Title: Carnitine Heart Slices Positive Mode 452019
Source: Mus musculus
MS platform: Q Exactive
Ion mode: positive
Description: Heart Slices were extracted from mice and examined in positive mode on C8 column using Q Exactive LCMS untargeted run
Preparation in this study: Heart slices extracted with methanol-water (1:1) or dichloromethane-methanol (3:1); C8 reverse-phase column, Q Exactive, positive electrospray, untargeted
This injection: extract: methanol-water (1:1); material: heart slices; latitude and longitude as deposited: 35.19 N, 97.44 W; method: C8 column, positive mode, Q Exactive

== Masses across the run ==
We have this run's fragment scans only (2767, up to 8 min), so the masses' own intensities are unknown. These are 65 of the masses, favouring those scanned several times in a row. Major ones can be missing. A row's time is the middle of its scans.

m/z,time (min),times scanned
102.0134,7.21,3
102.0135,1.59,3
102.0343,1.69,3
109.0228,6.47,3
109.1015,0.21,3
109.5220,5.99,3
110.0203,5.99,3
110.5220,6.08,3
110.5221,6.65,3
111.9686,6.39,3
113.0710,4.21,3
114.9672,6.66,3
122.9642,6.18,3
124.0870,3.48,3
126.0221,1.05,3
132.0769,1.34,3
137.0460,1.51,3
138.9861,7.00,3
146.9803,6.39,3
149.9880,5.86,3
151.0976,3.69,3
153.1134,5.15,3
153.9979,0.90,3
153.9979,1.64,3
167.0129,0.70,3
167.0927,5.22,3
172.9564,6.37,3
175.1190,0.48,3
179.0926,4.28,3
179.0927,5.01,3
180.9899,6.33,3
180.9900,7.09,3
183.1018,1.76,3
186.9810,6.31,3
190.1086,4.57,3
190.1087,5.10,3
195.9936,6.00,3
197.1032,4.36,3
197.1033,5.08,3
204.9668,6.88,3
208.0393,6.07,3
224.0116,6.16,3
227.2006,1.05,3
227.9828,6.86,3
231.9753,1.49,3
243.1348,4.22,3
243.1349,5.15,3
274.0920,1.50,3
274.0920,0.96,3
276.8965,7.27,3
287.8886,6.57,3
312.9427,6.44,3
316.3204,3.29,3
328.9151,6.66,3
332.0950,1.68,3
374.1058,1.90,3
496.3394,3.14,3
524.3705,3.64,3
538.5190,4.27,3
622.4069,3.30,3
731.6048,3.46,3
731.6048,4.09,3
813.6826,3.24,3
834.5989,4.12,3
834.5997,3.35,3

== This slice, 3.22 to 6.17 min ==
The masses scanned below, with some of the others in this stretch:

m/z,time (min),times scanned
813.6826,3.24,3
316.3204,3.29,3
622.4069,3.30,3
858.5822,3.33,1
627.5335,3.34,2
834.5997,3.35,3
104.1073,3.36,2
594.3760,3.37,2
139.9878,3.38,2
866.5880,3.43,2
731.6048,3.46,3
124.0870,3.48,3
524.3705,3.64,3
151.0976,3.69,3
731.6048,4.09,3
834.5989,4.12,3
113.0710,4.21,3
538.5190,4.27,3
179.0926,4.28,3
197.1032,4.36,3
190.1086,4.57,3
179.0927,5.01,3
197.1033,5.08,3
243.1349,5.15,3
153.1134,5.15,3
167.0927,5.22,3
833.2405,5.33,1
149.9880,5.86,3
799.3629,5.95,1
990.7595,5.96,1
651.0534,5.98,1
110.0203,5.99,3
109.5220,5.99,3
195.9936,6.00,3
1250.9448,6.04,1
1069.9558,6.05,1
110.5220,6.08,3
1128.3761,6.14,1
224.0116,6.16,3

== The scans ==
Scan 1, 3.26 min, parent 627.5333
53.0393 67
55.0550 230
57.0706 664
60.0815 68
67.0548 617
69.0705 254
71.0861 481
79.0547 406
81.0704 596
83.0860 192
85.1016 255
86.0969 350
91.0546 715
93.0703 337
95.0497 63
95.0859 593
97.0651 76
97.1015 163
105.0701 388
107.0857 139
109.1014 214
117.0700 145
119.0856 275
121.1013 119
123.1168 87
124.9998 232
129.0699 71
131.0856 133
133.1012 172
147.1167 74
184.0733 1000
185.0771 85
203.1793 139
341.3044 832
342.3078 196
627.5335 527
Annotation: Low-mass fragments fit 147.1167 C11H15+, 133.1012 C10H13+, 131.0856 C10H11+, 129.0699 C10H9+, 123.1168 C9H15+, 121.1013 C9H13+, 119.0856 C9H11+, 117.0700 C9H9+, 109.1014 C8H13+, 107.0857 C8H11+, 105.0701 C8H9+, 97.1015 C7H13+, 97.0651 C6H9O+, 95.0859 C7H11+, 95.0497 C6H7O+, 93.0703 C7H9+, 91.0546 C7H7+, 86.0969 C5H12N+, 85.1016 C6H13+, 83.0860 C6H11+, 81.0704 C6H9+, 79.0547 C6H7+, 71.0861 C5H11+, 69.0705 C5H9+, 67.0548 C5H7+, 60.0815 C3H10N+, 57.0706 C4H9+, 55.0550 C4H7+, 53.0393 C4H5+. Often a marker: 91.0546 (benzyl or tropylium); isomers are possible.

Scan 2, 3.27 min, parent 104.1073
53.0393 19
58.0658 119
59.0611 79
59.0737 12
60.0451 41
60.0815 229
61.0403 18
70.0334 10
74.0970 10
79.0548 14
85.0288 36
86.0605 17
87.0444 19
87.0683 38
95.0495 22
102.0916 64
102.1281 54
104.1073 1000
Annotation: Best ion formula, uncertain: C5H14NO+. May be an in-source fragment. Estimated probability 0.83.
Peak formulas, by exact mass:
- m/z 53.0393 C4H5+
- m/z 58.0658 C3H8N+ loss of C2H6O
- m/z 60.0451 C2H6NO+ loss of C3H8
- m/z 60.0815 C3H10N+ loss of C2H4O
- m/z 74.0970 C4H12N+ loss of CH2O
- m/z 104.1073 precursor

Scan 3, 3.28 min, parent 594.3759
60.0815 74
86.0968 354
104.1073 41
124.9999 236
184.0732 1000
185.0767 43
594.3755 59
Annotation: Probably PC 21:1;O, C29H57NO9P, as [M]+. Estimated probability 0.84.
Peak formulas, by exact mass:
- m/z 60.0815 C3H10N+
- m/z 86.0968 C5H12N+
- m/z 104.1073 C5H14NO+
- m/z 124.9999 C2H6O4P+
- m/z 184.0732 C5H15NO4P+
- m/z 594.3755 precursor

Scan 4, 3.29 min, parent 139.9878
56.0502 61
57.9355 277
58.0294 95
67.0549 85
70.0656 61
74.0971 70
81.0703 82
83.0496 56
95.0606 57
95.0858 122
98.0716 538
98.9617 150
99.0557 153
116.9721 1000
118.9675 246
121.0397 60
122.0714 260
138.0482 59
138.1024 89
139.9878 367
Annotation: Likely inorganic or metal-containing ion. This scan alone may not settle the call. Estimated probability 0.78.

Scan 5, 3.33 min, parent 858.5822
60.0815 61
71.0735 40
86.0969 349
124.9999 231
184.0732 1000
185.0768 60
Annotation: Best ion formula, uncertain: C46H85NO11P+. Estimated probability 0.80. Class: Glycerophospholipids.
Peak formulas, by exact mass:
- m/z 60.0815 C3H10N+
- m/z 86.0969 C5H12N+
- m/z 124.9999 C2H6O4P+
- m/z 184.0732 C5H15NO4P+

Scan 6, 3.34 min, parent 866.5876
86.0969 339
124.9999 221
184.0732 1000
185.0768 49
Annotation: Tentatively the lipid PC 40:6;O2 (C48H84NO10P, [M+H]+). Estimated probability 0.70.
Peak formulas, by exact mass:
- m/z 86.0969 C5H12N+
- m/z 124.9999 C2H6O4P+
- m/z 184.0732 C5H15NO4P+

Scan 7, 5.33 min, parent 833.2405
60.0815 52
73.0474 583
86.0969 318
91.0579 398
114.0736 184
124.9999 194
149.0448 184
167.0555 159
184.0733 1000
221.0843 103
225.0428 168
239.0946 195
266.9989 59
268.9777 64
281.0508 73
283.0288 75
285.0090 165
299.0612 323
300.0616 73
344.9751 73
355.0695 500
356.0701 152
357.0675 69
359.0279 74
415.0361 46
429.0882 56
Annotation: Likely siloxane background ion. Estimated probability 0.95.

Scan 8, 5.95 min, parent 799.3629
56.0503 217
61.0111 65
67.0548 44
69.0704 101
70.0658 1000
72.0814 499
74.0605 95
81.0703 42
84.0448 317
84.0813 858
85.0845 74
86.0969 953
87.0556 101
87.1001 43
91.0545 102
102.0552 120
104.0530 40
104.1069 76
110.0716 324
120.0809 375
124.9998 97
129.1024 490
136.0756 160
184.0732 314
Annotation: Low-mass fragments fit 129.1024 C6H13N2O+, 120.0809 C8H10N+, 110.0716 C5H8N3+, 104.1069 C5H14NO+, 102.0552 C4H8NO2+, 91.0545 C7H7+, 87.0556 C3H7N2O+, 86.0969 C5H12N+, 84.0813 C5H10N+, 84.0448 C4H6NO+, 74.0605 C3H8NO+, 72.0814 C4H10N+, 70.0658 C4H8N+, 69.0704 C5H9+, 56.0503 C3H6N+. Often a marker: 120.0809 (phenylalanine immonium), 110.0716 (histidine immonium), 84.0813 (lysine or pipecolate immonium); isomers are possible.

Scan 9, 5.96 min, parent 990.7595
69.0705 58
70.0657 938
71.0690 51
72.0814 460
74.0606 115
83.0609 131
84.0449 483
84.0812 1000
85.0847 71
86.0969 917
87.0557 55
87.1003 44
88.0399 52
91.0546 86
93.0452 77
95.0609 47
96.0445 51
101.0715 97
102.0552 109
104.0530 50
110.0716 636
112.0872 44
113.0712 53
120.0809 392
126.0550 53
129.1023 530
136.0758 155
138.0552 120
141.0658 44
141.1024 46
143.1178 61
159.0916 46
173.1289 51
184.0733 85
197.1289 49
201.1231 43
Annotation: Low-mass fragments fit 173.1289 C8H17N2O2+, 138.0552 C7H8NO2+, 120.0809 C8H10N+, 113.0712 C5H9N2O+, 110.0716 C5H8N3+, 102.0552 C4H8NO2+, 101.0715 C4H9N2O+, 96.0445 C5H6NO+, 93.0452 C5H5N2+, 91.0546 C7H7+, 88.0399 C3H6NO2+, 87.0557 C3H7N2O+, 86.0969 C5H12N+, 84.0812 C5H10N+, 84.0449 C4H6NO+, 83.0609 C4H7N2+, 74.0606 C3H8NO+, 72.0814 C4H10N+, 70.0657 C4H8N+, 69.0705 C5H9+. Often a marker: 120.0809 (phenylalanine immonium), 110.0716 (histidine immonium), 84.0812 (lysine or pipecolate immonium); isomers are possible.

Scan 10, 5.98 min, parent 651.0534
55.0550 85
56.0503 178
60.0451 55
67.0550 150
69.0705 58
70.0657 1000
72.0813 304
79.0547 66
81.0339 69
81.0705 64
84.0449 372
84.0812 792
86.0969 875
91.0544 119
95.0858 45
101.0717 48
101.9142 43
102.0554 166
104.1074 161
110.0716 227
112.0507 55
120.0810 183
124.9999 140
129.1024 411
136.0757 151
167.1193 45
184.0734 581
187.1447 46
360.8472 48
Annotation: Low-mass fragments fit 129.1024 C6H13N2O+, 120.0810 C8H10N+, 112.0507 C4H6N3O+, 110.0716 C5H8N3+, 104.1074 C5H14NO+, 102.0554 C4H8NO2+, 91.0544 C7H7+, 86.0969 C5H12N+, 84.0812 C5H10N+, 84.0449 C4H6NO+, 81.0705 C6H9+, 81.0339 C5H5O+, 79.0547 C6H7+, 72.0813 C4H10N+, 70.0657 C4H8N+, 69.0705 C5H9+, 67.0550 C5H7+, 60.0451 C2H6NO+, 56.0503 C3H6N+, 55.0550 C4H7+. Often a marker: 120.0810 (phenylalanine immonium), 110.0716 (histidine immonium), 104.1074 (choline); isomers are possible.

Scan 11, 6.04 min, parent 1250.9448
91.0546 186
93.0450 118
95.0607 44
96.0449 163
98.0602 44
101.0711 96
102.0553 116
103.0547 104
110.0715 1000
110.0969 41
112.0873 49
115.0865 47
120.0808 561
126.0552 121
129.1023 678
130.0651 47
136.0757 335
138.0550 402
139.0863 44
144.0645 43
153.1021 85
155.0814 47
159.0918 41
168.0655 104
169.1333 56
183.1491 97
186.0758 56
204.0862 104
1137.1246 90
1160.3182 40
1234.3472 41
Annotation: Low-mass fragments fit 126.0552 C6H8NO2+, 120.0808 C8H10N+, 110.0715 C5H8N3+, 103.0547 C8H7+, 102.0553 C4H8NO2+, 101.0711 C4H9N2O+, 96.0449 C5H6NO+, 93.0450 C5H5N2+, 91.0546 C7H7+. Often a marker: 120.0808 (phenylalanine immonium), 110.0715 (histidine immonium), 91.0546 (benzyl or tropylium); isomers are possible.

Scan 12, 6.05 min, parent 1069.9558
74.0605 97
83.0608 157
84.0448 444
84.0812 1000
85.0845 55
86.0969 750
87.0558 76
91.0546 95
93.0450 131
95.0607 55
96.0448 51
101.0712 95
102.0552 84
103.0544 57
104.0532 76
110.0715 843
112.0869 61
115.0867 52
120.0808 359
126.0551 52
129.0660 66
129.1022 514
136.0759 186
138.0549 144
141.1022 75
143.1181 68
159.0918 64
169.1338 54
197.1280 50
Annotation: Low-mass fragments fit 159.0918 C10H11N2+, 143.1181 C7H15N2O+, 136.0759 C8H10NO+, 129.0660 C5H9N2O2+, 126.0551 C6H8NO2+, 120.0808 C8H10N+, 115.0867 C5H11N2O+, 112.0869 C5H10N3+, 110.0715 C5H8N3+, 103.0544 C8H7+, 102.0552 C4H8NO2+, 101.0712 C4H9N2O+, 96.0448 C5H6NO+, 95.0607 C5H7N2+, 93.0450 C5H5N2+, 91.0546 C7H7+, 87.0558 C3H7N2O+, 86.0969 C5H12N+, 84.0812 C5H10N+, 84.0448 C4H6NO+, 83.0608 C4H7N2+, 74.0605 C3H8NO+. Often a marker: 136.0759 (tyrosine immonium), 120.0808 (phenylalanine immonium), 110.0715 (histidine immonium); isomers are possible.

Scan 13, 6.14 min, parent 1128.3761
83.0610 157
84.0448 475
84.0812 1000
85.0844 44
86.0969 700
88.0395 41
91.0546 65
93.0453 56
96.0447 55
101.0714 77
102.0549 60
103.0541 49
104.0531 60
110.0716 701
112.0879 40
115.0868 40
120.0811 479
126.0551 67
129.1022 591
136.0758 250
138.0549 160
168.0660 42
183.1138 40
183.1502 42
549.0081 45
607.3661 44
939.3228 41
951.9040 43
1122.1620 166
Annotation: Low-mass fragments fit 126.0551 C6H8NO2+, 120.0811 C8H10N+, 110.0716 C5H8N3+, 102.0549 C4H8NO2+, 101.0714 C4H9N2O+, 96.0447 C5H6NO+, 93.0453 C5H5N2+, 91.0546 C7H7+, 86.0969 C5H12N+, 84.0812 C5H10N+, 84.0448 C4H6NO+, 83.0610 C4H7N2+. Often a marker: 120.0811 (phenylalanine immonium), 110.0716 (histidine immonium), 86.0969 (leucine or isoleucine immonium); isomers are possible.

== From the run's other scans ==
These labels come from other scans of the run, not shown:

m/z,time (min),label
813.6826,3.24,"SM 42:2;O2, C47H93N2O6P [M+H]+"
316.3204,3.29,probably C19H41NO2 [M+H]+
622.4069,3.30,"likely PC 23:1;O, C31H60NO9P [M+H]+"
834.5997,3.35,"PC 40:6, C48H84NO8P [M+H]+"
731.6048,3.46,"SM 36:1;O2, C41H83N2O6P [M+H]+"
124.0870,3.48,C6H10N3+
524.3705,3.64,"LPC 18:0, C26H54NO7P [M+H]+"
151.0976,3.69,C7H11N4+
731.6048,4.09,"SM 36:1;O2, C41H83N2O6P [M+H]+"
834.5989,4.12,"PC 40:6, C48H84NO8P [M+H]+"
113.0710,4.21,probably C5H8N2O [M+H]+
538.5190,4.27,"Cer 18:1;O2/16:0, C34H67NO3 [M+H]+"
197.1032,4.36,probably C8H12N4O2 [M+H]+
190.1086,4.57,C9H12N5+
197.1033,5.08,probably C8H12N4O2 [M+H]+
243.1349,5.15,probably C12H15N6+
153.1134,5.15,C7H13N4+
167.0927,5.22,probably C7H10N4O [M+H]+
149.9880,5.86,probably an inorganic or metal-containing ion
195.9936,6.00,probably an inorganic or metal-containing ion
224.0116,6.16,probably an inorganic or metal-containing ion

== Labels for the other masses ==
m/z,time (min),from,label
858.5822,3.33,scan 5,tentatively C46H85NO11P+
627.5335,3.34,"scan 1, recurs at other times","no label (perhaps background, or a peak's tail)"
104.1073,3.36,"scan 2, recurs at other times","tentatively C5H14NO+ (perhaps background, or a peak's tail)"
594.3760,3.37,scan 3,"likely PC 21:1;O, C29H57NO9P [M]+"
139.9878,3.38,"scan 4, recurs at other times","probably an inorganic or metal-containing ion (perhaps background, or a peak's tail)"
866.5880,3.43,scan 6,"tentatively PC 40:6;O2, C48H84NO10P [M+H]+"
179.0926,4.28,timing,probably [M+H-H2O]+ of the molecule that gives 197.1032 (C8H12N4O2)
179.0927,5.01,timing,probably [M+H-H2O]+ of the molecule that gives 197.1033 (C8H12N4O2)
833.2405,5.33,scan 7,probably a siloxane background ion
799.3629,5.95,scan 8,no label
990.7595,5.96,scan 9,no label
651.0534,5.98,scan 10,no label
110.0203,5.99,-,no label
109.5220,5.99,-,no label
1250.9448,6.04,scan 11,no label
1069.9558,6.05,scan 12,no label
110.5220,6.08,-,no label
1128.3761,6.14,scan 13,no label

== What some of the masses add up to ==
- At 4.36 min, 2 masses probably come from one molecule, C8H12N4O2: 197.1032 [M+H]+ and 179.0926 [M+H-H2O]+.
- At 5.08 min, 2 masses probably come from one molecule, C8H12N4O2: 197.1033 [M+H]+ and 179.0927 [M+H-H2O]+.